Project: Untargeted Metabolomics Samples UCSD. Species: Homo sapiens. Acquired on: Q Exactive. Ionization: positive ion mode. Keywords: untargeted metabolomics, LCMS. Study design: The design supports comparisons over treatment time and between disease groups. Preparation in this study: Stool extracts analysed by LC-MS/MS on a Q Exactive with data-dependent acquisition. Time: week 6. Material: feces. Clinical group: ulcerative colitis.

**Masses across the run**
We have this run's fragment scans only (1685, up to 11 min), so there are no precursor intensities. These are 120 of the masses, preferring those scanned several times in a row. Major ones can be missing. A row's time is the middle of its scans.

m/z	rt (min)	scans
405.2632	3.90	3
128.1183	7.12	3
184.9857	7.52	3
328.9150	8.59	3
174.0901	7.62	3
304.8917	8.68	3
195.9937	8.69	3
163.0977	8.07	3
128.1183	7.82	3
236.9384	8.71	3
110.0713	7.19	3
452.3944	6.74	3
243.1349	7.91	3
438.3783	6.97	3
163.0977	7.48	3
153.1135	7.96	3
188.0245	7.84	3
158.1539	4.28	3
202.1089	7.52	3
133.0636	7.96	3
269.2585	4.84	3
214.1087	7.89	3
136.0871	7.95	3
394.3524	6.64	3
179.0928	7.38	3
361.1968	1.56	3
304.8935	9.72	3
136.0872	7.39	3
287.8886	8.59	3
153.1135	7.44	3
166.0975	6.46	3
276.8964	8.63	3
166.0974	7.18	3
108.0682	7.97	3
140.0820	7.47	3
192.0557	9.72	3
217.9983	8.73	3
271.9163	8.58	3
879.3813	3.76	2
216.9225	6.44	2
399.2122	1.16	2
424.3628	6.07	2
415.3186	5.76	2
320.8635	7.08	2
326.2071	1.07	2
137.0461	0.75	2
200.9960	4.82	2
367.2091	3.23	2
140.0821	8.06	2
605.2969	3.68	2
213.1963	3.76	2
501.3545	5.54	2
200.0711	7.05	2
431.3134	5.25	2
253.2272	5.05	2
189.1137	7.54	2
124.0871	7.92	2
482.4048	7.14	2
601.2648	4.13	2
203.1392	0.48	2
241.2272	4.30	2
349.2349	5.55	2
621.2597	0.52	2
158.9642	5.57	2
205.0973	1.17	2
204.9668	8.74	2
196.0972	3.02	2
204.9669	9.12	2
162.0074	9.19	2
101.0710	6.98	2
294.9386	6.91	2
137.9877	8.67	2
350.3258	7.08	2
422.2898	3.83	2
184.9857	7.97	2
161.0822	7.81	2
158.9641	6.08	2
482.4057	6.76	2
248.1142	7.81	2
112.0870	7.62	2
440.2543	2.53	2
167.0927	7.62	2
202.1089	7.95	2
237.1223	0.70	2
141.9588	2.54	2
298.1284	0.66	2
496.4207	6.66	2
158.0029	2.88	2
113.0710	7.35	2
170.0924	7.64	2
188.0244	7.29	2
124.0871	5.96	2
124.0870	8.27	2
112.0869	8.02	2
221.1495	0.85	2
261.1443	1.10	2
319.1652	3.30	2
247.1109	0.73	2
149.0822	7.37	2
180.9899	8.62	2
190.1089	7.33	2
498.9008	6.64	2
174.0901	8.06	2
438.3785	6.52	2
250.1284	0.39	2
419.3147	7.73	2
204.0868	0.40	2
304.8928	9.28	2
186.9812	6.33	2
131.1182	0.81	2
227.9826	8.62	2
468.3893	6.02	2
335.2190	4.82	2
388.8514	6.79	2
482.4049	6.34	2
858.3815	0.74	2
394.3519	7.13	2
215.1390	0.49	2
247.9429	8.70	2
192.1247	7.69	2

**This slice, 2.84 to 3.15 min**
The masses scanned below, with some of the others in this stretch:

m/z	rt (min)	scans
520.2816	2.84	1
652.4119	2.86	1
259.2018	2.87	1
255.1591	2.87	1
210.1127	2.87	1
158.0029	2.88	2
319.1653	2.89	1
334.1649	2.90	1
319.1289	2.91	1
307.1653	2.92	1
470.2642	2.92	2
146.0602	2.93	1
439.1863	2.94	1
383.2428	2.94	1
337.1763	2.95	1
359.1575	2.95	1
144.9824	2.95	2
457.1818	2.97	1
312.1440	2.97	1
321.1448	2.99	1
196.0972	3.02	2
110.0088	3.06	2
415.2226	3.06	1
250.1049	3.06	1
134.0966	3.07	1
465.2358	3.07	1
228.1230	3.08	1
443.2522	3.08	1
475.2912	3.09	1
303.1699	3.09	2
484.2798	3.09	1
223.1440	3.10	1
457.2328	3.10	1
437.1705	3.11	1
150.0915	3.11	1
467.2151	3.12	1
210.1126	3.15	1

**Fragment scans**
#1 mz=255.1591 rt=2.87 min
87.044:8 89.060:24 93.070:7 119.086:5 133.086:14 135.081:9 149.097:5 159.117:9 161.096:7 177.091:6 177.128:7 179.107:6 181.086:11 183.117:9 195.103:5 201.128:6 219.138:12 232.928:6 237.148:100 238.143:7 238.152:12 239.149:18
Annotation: Ion C14H23O4+, likely [M+H]+ of C14H22O4; structure open.
Peak formulas, by exact mass:
  237.148 = C14H21O3+ loss of H2O
  219.138 = C14H19O2+ loss of 2 H2O
  201.128 = C14H17O+ loss of 3 H2O
  195.103 = C11H15O3+ loss of C3H8O
  183.117 = C14H15+
  181.086 = C10H13O3+ loss of C4H10O
  179.107 = C11H15O2+ loss of C3H8O2
  177.128 = C12H17O+ loss of C2H6O3
  177.091 = C11H13O2+
  161.096 = C11H13O+
  159.117 = C12H15+
  149.097 = C10H13O+ loss of C4H10O3
  135.081 = C9H11O+ loss of C5H12O3
  119.086 = C9H11+ loss of C5H12O4
  93.070 = C7H9+ loss of C7H14O4
  87.044 = C4H7O2+ loss of C10H16O2

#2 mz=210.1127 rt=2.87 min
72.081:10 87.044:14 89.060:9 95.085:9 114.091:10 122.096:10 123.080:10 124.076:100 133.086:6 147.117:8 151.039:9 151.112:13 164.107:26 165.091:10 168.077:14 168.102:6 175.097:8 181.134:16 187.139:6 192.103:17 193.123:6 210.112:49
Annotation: Ion formula C11H16NO3+; adduct and structure open.
Peak formulas, by exact mass:
  210.112 = C11H16NO3+ (precursor)
  192.103 = C11H14NO2+ loss of H2O
  168.102 = C9H14NO2+ loss of C2H2O
  165.091 = C10H13O2+ loss of CH3NO
  164.107 = C10H14NO+ loss of CH2O2
  151.112 = C10H15O+ loss of CHNO2
  151.039 = C8H7O3+ loss of C3H9N
  124.076 = C7H10NO+ loss of C4H6O2
  123.080 = C8H11O+ loss of C3H5NO2
  122.096 = C8H12N+ loss of C3H4O3
  114.091 = C6H12NO+ loss of C5H4O2
  95.085 = C7H11+ loss of C4H5NO3
  87.044 = C4H7O2+ loss of C7H9NO
  72.081 = C4H10N+ loss of C7H6O3

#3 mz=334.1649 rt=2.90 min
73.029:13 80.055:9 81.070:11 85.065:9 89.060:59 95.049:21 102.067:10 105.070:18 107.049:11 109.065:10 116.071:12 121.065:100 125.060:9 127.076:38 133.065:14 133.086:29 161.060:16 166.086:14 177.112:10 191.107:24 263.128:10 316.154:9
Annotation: Ion C18H24NO5+, likely [M+H]+ of C18H23NO5; structure open.
Peak formulas, by exact mass:
  316.154 = C18H22NO4+ loss of H2O
  263.128 = C15H19O4+ loss of C3H5NO
  191.107 = C12H15O2+ loss of C6H9NO3
  166.086 = C9H12NO2+ loss of C9H12O3
  161.060 = C10H9O2+ loss of C8H15NO3
  133.065 = C9H9O+
  127.076 = C7H11O2+
  125.060 = C7H9O2+
  121.065 = C8H9O+
  116.071 = C5H10NO2+
  109.065 = C7H9O+
  107.049 = C7H7O+
  105.070 = C8H9+
  95.049 = C6H7O+
  85.065 = C5H9O+
  81.070 = C6H9+
  73.029 = C3H5O2+

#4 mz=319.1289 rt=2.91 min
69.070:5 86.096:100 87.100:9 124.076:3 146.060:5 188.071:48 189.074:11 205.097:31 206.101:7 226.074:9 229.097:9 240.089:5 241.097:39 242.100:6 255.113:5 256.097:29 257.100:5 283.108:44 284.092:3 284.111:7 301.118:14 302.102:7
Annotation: Ion C16H19N2O5+, likely [M+H]+ of C16H18N2O5; structure open.
Peak formulas, by exact mass:
  302.102 = C16H16NO5+ loss of NH3
  301.118 = C16H17N2O4+ loss of H2O
  283.108 = C16H15N2O3+ loss of 2 H2O
  256.097 = C15H14NO3+ loss of CH5NO2
  255.113 = C15H15N2O2+ loss of CH2O2 + H2O
  241.097 = C14H13N2O2+ loss of C2H6O3
  229.097 = C13H13N2O2+ loss of C3H6O3
  205.097 = C11H13N2O2+ loss of C5H6O3
  188.071 = C11H10NO2+ loss of C5H9NO3
  146.060 = C9H8NO+ loss of C7H11NO4
  86.096 = C5H12N+
  69.070 = C5H9+

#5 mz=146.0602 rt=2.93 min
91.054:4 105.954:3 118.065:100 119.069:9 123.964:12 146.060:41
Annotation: Ion formula C9H8NO+; adduct and structure open.
Peak formulas, by exact mass:
  146.060 = C9H8NO+ (precursor)
  118.065 = C8H8N+ loss of CO

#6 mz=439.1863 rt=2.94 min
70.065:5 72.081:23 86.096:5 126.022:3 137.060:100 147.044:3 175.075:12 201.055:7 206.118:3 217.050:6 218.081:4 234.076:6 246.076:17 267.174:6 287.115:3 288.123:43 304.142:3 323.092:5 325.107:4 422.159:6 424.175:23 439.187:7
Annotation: Ion C24H27N2O6+, likely [M+H]+ of C24H26N2O6; structure open.
Peak formulas, by exact mass:
  439.187 = C24H27N2O6+ (precursor)
  422.159 = C24H24NO6+ loss of NH3
  325.107 = C19H17O5+ loss of C5H10N2O
  323.092 = C19H15O5+ loss of C5H12N2O
  288.123 = C16H18NO4+ loss of C8H9NO2
  267.174 = C19H23O+ loss of C5H4N2O5
  246.076 = C13H12NO4+ loss of C11H15NO2
  234.076 = C12H12NO4+
  218.081 = C12H12NO3+
  217.050 = C12H9O4+
  201.055 = C12H9O3+
  175.075 = C11H11O2+
  137.060 = C8H9O2+
  86.096 = C5H12N+
  72.081 = C4H10N+
  70.065 = C4H8N+

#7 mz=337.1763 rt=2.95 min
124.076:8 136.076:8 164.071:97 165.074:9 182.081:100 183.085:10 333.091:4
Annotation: Ion C17H25N2O5+, likely [M+H]+ of C17H24N2O5; structure open. A better scan would help confirm this.
Peak formulas, by exact mass:
  182.081 = C9H12NO3+ loss of C8H13NO2
  164.071 = C9H10NO2+ loss of C8H15NO3
  136.076 = C8H10NO+
  124.076 = C7H10NO+

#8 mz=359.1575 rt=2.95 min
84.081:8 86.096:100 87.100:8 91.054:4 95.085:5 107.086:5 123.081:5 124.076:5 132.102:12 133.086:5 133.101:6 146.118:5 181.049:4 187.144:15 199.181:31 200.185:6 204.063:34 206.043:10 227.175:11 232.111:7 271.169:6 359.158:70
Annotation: Appears at about the same time as scan 7, and together they fit one molecule, C17H24N2O5, as [M+H]+ there and [M+Na]+ here. The ion is then C17H24N2NaO5+.
Peak formulas, by exact mass:
  359.158 = C17H24N2NaO5+ (precursor)
  206.043 = C8H9NNaO4+ loss of C9H15NO
  204.063 = C9H11NNaO3+ loss of C8H13NO2
  187.144 = C9H19N2O2+ loss of C8H5NaO3
  181.049 = C9H9O4+ loss of C8H15N2NaO
  146.118 = C7H16NO2+
  133.101 = C10H13+
  132.102 = C6H14NO2+
  124.076 = C7H10NO+
  123.081 = C8H11O+
  107.086 = C8H11+
  95.085 = C7H11+
  91.054 = C7H7+
  86.096 = C5H12N+
  84.081 = C5H10N+

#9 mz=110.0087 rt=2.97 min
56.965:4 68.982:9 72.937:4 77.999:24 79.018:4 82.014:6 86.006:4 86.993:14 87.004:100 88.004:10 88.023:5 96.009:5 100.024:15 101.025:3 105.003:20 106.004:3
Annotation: Likely magnesium adduct ion: MgC3H4NO2+.

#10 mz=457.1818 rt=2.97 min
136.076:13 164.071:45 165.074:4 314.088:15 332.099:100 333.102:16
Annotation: Low-mass fragments fit 136.076 C8H10NO+.

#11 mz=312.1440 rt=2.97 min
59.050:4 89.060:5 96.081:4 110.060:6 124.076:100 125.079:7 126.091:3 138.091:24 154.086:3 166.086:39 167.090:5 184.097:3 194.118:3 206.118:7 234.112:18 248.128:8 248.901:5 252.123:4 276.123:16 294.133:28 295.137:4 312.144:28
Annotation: Ion formula C15H22NO6+; adduct and structure open.
Peak formulas, by exact mass:
  312.144 = C15H22NO6+ (precursor)
  294.133 = C15H20NO5+ loss of H2O
  276.123 = C15H18NO4+ loss of 2 H2O
  248.128 = C14H18NO3+ loss of CH2O2 + H2O
  234.112 = C13H16NO3+ loss of C2H6O3
  206.118 = C12H16NO2+ loss of C3H6O4
  166.086 = C9H12NO2+ loss of C6H10O4
  138.091 = C8H12NO+ loss of C7H10O5
  124.076 = C7H10NO+ loss of C8H12O5
  110.060 = C6H8NO+
  96.081 = C6H10N+
  89.060 = C4H9O2+
  59.050 = C3H7O+

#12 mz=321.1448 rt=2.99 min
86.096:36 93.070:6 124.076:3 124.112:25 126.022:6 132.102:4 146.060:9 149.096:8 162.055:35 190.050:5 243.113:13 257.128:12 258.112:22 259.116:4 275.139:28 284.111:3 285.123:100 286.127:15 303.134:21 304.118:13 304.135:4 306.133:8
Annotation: Ion formula C16H21N2O5+; adduct and structure open.
Peak formulas, by exact mass:
  304.118 = C16H18NO5+ loss of NH3
  303.134 = C16H19N2O4+ loss of H2O
  285.123 = C16H17N2O3+ loss of 2 H2O
  275.139 = C15H19N2O3+ loss of CH2O2
  258.112 = C15H16NO3+ loss of CH5NO2
  257.128 = C15H17N2O2+ loss of CH2O2 + H2O
  243.113 = C14H15N2O2+ loss of C2H6O3
  190.050 = C10H8NO3+ loss of C6H13NO2
  162.055 = C9H8NO2+ loss of C7H13NO3
  149.096 = C10H13O+ loss of C6H8N2O4
  146.060 = C9H8NO+ loss of C7H13NO4
  132.102 = C6H14NO2+ loss of C10H7NO3
  124.112 = C8H14N+ loss of C8H7NO5
  93.070 = C7H9+
  86.096 = C5H12N+

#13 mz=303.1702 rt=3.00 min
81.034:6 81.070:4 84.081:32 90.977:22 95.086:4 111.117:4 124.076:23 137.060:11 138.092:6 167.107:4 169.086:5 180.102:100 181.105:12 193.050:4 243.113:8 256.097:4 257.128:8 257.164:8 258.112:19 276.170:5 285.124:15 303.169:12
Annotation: Ion formula probably C17H23N2O3+.
Peak formulas, by exact mass:
  303.169 = C17H23N2O3+ (precursor)
  258.112 = C15H16NO3+ loss of C2H7N
  257.164 = C16H21N2O+ loss of CH2O2
  257.128 = C15H17N2O2+ loss of C2H6O
  243.113 = C14H15N2O2+ loss of C3H8O
  180.102 = C10H14NO2+ loss of C7H9NO
  169.086 = C9H13O3+ loss of C8H10N2
  138.092 = C8H12NO+ loss of C9H11NO2
  137.060 = C8H9O2+ loss of C9H14N2O
  124.076 = C7H10NO+ loss of C10H13NO2
  111.117 = C8H15+ loss of C9H8N2O3
  84.081 = C5H10N+
  81.070 = C6H9+
  81.034 = C5H5O+

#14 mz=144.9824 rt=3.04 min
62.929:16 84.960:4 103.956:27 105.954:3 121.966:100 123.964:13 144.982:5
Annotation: Likely inorganic or metal-containing ion.

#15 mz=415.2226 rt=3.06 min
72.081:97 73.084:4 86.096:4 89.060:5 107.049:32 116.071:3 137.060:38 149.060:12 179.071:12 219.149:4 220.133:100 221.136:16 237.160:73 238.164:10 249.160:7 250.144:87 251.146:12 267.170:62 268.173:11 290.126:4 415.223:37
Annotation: Ion C23H31N2O5+, likely [M+H]+ of C23H30N2O5; structure open. Likely class: Phenols.
Peak formulas, by exact mass:
  415.223 = C23H31N2O5+ (precursor)
  267.170 = C14H23N2O3+ loss of C9H8O2
  250.144 = C14H20NO3+ loss of C9H11NO2
  249.160 = C14H21N2O2+ loss of C9H10O3
  237.160 = C13H21N2O2+ loss of C10H10O3
  220.133 = C13H18NO2+ loss of C10H13NO3
  219.149 = C13H19N2O+ loss of C10H12O4
  179.071 = C10H11O3+
  149.060 = C9H9O2+
  137.060 = C8H9O2+
  107.049 = C7H7O+
  72.081 = C4H10N+
Candidates for C23H30N2O5 [M+H]+, with the chance of each:
  COc1cc(CCC(=O)NCCCCNC(=O)CCc2ccc(O)cc2)ccc1O (in silico) (0.21)
  none of these (0.79)

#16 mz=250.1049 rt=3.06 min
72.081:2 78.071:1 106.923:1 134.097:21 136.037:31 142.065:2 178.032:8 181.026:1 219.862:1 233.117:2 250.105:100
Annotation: Ion C11H17NNaO4+, likely [M+Na]+ of C11H17NO4; structure open.
Peak formulas, by exact mass:
  250.105 = C11H17NNaO4+ (precursor)
  142.065 = C10H8N+
  136.037 = C5H7NNaO2+ loss of C6H10O2
  134.097 = C9H12N+ loss of C2H5NaO4
  72.081 = C4H10N+ loss of C7H7NaO4

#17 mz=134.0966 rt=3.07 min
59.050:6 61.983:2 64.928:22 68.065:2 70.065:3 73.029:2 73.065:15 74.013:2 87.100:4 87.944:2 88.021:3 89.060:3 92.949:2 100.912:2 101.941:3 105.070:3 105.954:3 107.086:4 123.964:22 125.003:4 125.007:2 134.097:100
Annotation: Precursor loses HCN to 107.086. Low-mass fragments fit 107.086 C8H11+, 105.070 C8H9+.

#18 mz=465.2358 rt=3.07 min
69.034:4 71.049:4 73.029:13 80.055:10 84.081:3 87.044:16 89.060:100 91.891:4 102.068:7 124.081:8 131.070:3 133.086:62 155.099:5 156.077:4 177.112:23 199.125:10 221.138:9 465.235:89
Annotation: Ion C25H34N2NaO5+, likely [M+Na]+ of C25H34N2O5; structure open. This ion alone may not settle the call.
Peak formulas, by exact mass:
  465.235 = C25H34N2NaO5+ (precursor)
  87.044 = C4H7O2+
  73.029 = C3H5O2+
  71.049 = C4H7O+

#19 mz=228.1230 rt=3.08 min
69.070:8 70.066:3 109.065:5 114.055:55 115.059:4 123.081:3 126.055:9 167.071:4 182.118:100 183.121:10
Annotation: Comes out with scan 16, and the two masses fit one molecule, C11H17NO4, as [M+Na]+ there and [M+H]+ here. That would make the ion C11H18NO4+.
Peak formulas, by exact mass:
  182.118 = C10H16NO2+ loss of CH2O2
  126.055 = C6H8NO2+ loss of C5H10O2
  114.055 = C5H8NO2+ loss of C6H10O2
  109.065 = C7H9O+ loss of C4H9NO3
  69.070 = C5H9+ loss of C6H9NO4
Candidates for C11H17NO4 [M+H]+, with the chance of each:
  2-(2,6-dioxopiperidin-1-yl)-4-methylpentanoic acid, CC(C)CC(C(=O)O)N1C(=O)CCCC1=O (0.14)
  2-(2,6-dioxopiperidin-1-yl)-3-methylpentanoic acid, CCC(C)C(C(=O)O)N1C(=O)CCCC1=O (0.14)
  2-(2,6-dioxopiperidin-1-yl)hexanoic acid, CCCCC(C(=O)O)N1C(=O)CCCC1=O (0.08)
  none of these (0.64)

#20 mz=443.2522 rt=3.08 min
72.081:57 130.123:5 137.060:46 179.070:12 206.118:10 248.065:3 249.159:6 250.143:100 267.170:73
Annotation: Comes out with scan 18, and together they fit one molecule, C25H34N2O5, as [M+Na]+ there and [M+H]+ here. The ion is then C25H35N2O5+.
Peak formulas, by exact mass:
  267.170 = C14H23N2O3+ loss of C11H12O2
  250.143 = C14H20NO3+ loss of C11H15NO2
  249.159 = C14H21N2O2+ loss of C11H14O3
  206.118 = C12H16NO2+
  179.070 = C10H11O3+
  137.060 = C8H9O2+
  130.123 = C7H16NO+
  72.081 = C4H10N+

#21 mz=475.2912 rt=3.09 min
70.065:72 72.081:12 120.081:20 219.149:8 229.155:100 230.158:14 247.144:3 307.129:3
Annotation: Ion C25H39N4O5+, likely [M+H]+ of C25H38N4O5; structure open. Likely class: Polypeptides.
Peak formulas, by exact mass:
  229.155 = C11H21N2O3+
  219.149 = C13H19N2O+
  120.081 = C8H10N+
  72.081 = C4H10N+
  70.065 = C4H8N+
Candidates for C25H38N4O5 [M+H]+, with the chance of each:
  CCC(C)C(NC(=O)C1CCCN1C(=O)C(Cc1ccccc1)NC(=O)C(N)C(C)C)C(=O)O (in silico) (0.08)
  CC(C)CC(NC(=O)C1CCCN1C(=O)C(Cc1ccccc1)NC(=O)C(N)C(C)C)C(=O)O (in silico) (0.07)
  none of these (0.85)

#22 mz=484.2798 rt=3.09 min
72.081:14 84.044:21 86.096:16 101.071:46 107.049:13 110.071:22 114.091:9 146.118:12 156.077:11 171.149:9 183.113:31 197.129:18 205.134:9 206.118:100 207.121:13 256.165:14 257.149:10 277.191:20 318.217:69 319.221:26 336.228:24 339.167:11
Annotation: Ion formula probably C27H38N3O5+. This ion alone may not settle the call.
Peak formulas, by exact mass:
  336.228 = C18H30N3O3+ loss of C9H8O2
  318.217 = C18H28N3O2+ loss of C9H10O3
  277.191 = C16H25N2O2+
  257.149 = C12H21N2O4+
  256.165 = C12H22N3O3+
  206.118 = C12H16NO2+
  205.134 = C12H17N2O+
  197.129 = C10H17N2O2+
  183.113 = C9H15N2O2+
  171.149 = C9H19N2O+
  156.077 = C6H10N3O2+
  146.118 = C7H16NO2+
  114.091 = C6H12NO+
  110.071 = C5H8N3+
  107.049 = C7H7O+
  101.071 = C4H9N2O+
  86.096 = C5H12N+
  84.044 = C4H6NO+
  72.081 = C4H10N+

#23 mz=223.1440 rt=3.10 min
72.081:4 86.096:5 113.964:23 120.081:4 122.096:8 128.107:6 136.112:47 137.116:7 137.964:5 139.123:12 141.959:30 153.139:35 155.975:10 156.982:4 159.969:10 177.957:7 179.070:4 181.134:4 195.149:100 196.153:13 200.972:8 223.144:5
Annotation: Ion formula probably C12H19N2O2+.
Peak formulas, by exact mass:
  223.144 = C12H19N2O2+ (precursor)
  195.149 = C11H19N2O+ loss of CO
  153.139 = C9H17N2+ loss of C3H2O2
  139.123 = C8H15N2+ loss of C4H4O2
  136.112 = C9H14N+ loss of C3H5NO2
  128.107 = C7H14NO+ loss of C5H5NO
  122.096 = C8H12N+ loss of C4H7NO2
  120.081 = C8H10N+ loss of C4H9NO2
  86.096 = C5H12N+ loss of C7H7NO2

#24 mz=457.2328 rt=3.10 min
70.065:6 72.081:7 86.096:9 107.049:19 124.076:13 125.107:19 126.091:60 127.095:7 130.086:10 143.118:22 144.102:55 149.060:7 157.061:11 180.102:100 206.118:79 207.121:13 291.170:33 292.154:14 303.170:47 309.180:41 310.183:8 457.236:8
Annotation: Ion formula probably C25H33N2O6+.
Peak formulas, by exact mass:
  457.236 = C25H33N2O6+ (precursor)
  309.180 = C16H25N2O4+ loss of C9H8O2
  303.170 = C17H23N2O3+ loss of C8H10O3
  292.154 = C16H22NO4+ loss of C9H11NO2
  291.170 = C16H23N2O3+ loss of C9H10O3
  206.118 = C12H16NO2+
  180.102 = C10H14NO2+
  157.061 = C6H9N2O3+
  149.060 = C9H9O2+
  144.102 = C7H14NO2+
  143.118 = C7H15N2O+
  130.086 = C6H12NO2+
  126.091 = C7H12NO+
  125.107 = C7H13N2+
  124.076 = C7H10NO+
  107.049 = C7H7O+
  86.096 = C5H12N+
  72.081 = C4H10N+
  70.065 = C4H8N+
Candidates for C25H32N2O6 [M+H]+, with the chance of each:
  O=C(O)CCCN(CCCNC(=O)CCc1ccc(O)cc1)C(=O)CCc1ccc(O)cc1 (in silico) (0.12)
  none of these (0.88)

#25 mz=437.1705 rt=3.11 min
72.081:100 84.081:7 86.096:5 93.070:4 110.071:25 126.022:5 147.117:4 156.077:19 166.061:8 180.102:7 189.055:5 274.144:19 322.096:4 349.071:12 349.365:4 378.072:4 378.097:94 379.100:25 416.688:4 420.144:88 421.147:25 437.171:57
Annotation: Ion formula probably C24H25N2O6+.
Peak formulas, by exact mass:
  437.171 = C24H25N2O6+ (precursor)
  420.144 = C24H22NO6+ loss of NH3
  378.097 = C21H16NO6+ loss of C3H9N
  349.071 = C20H13O6+ loss of C4H12N2
  274.144 = C16H20NO3+ loss of C8H5NO3
  189.055 = C11H9O3+
  180.102 = C10H14NO2+
  93.070 = C7H9+
  86.096 = C5H12N+
  84.081 = C5H10N+
  72.081 = C4H10N+

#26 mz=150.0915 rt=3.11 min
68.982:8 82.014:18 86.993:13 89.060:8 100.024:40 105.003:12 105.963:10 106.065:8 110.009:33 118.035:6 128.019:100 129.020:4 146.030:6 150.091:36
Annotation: Ion formula probably C9H12NO+. This ion alone may not settle the call. Much of the strong signal is not assigned to this ion.

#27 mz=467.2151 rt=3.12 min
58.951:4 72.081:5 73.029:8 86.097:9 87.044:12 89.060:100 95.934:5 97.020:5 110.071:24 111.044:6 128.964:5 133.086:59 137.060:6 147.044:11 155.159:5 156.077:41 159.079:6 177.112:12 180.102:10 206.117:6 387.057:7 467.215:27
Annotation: [M+Na]+ of C24H32N2O6; best candidate, uncertain: JBIR-94, COc1cc(CCC(=O)NCCCCNC(=O)CCc2ccc(O)c(OC)c2)ccc1O. Likely class: Phenols. This ion alone may not settle the call.
Peak formulas, by exact mass:
  467.215 = C24H32N2NaO6+ (precursor)
  206.117 = C12H16NO2+
  180.102 = C10H14NO2+
  159.079 = C9H12NaO+
  147.044 = C9H7O2+
  137.060 = C8H9O2+
  111.044 = C6H7O2+
  87.044 = C4H7O2+
  86.097 = C5H12N+
  73.029 = C3H5O2+
  72.081 = C4H10N+

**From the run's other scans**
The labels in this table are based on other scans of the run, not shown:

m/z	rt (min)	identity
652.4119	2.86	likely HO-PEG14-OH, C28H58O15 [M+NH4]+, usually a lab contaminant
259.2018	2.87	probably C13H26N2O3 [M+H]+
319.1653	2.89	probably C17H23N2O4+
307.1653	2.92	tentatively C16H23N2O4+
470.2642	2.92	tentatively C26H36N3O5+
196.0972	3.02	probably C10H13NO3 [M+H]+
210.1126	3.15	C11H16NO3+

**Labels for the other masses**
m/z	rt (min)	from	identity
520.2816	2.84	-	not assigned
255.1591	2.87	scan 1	probably C14H22O4 [M+H]+
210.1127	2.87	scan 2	C11H16NO3+
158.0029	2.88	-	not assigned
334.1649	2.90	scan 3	probably C18H23NO5 [M+H]+
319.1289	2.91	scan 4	probably C16H18N2O5 [M+H]+
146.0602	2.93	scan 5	C9H8NO+
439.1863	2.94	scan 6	probably C24H26N2O6 [M+H]+
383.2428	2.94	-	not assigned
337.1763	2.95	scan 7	probably C17H24N2O5 [M+H]+
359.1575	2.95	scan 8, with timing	probably [M+Na]+ of the molecule that gives 337.1763 (C17H24N2O5)
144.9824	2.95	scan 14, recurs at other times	probably an inorganic or metal-containing ion (perhaps background, or a peak's tail)
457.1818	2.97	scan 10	not assigned
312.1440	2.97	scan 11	C15H22NO6+
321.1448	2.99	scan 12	C16H21N2O5+
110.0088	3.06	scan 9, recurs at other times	probably a magnesium adduct ion (perhaps background, or a peak's tail)
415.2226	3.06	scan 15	probably C23H30N2O5 [M+H]+
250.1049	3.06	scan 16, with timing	probably [M+Na]+ of the molecule that gives 228.1230 (C11H17NO4)
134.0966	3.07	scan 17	not assigned
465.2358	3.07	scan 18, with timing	probably [M+Na]+ of the molecule that gives 443.2522 (C25H34N2O5)
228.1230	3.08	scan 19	probably C11H17NO4 [M+H]+
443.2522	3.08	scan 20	probably C25H34N2O5 [M+H]+
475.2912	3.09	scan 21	probably C25H38N4O5 [M+H]+
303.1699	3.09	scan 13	tentatively C17H23N2O3+
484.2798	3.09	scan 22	tentatively C27H38N3O5+
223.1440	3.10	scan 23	tentatively C12H19N2O2+
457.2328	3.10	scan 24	tentatively C25H33N2O6+
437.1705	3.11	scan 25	tentatively C24H25N2O6+
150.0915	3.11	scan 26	tentatively C9H12NO+ (the spectrum may be mixed)
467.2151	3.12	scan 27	tentatively JBIR-94, C24H32N2O6 [M+Na]+

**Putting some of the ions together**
- At 2.95 min, 2 masses probably come from one molecule, C17H24N2O5: 337.1763 [M+H]+ and 359.1575 [M+Na]+.
- At 3.08 min, 2 masses probably come from one molecule, C11H17NO4: 228.1230 [M+H]+ and 250.1049 [M+Na]+.
- At 3.08 min, 2 masses probably come from one molecule, C25H34N2O5: 443.2522 [M+H]+ and 465.2358 [M+Na]+.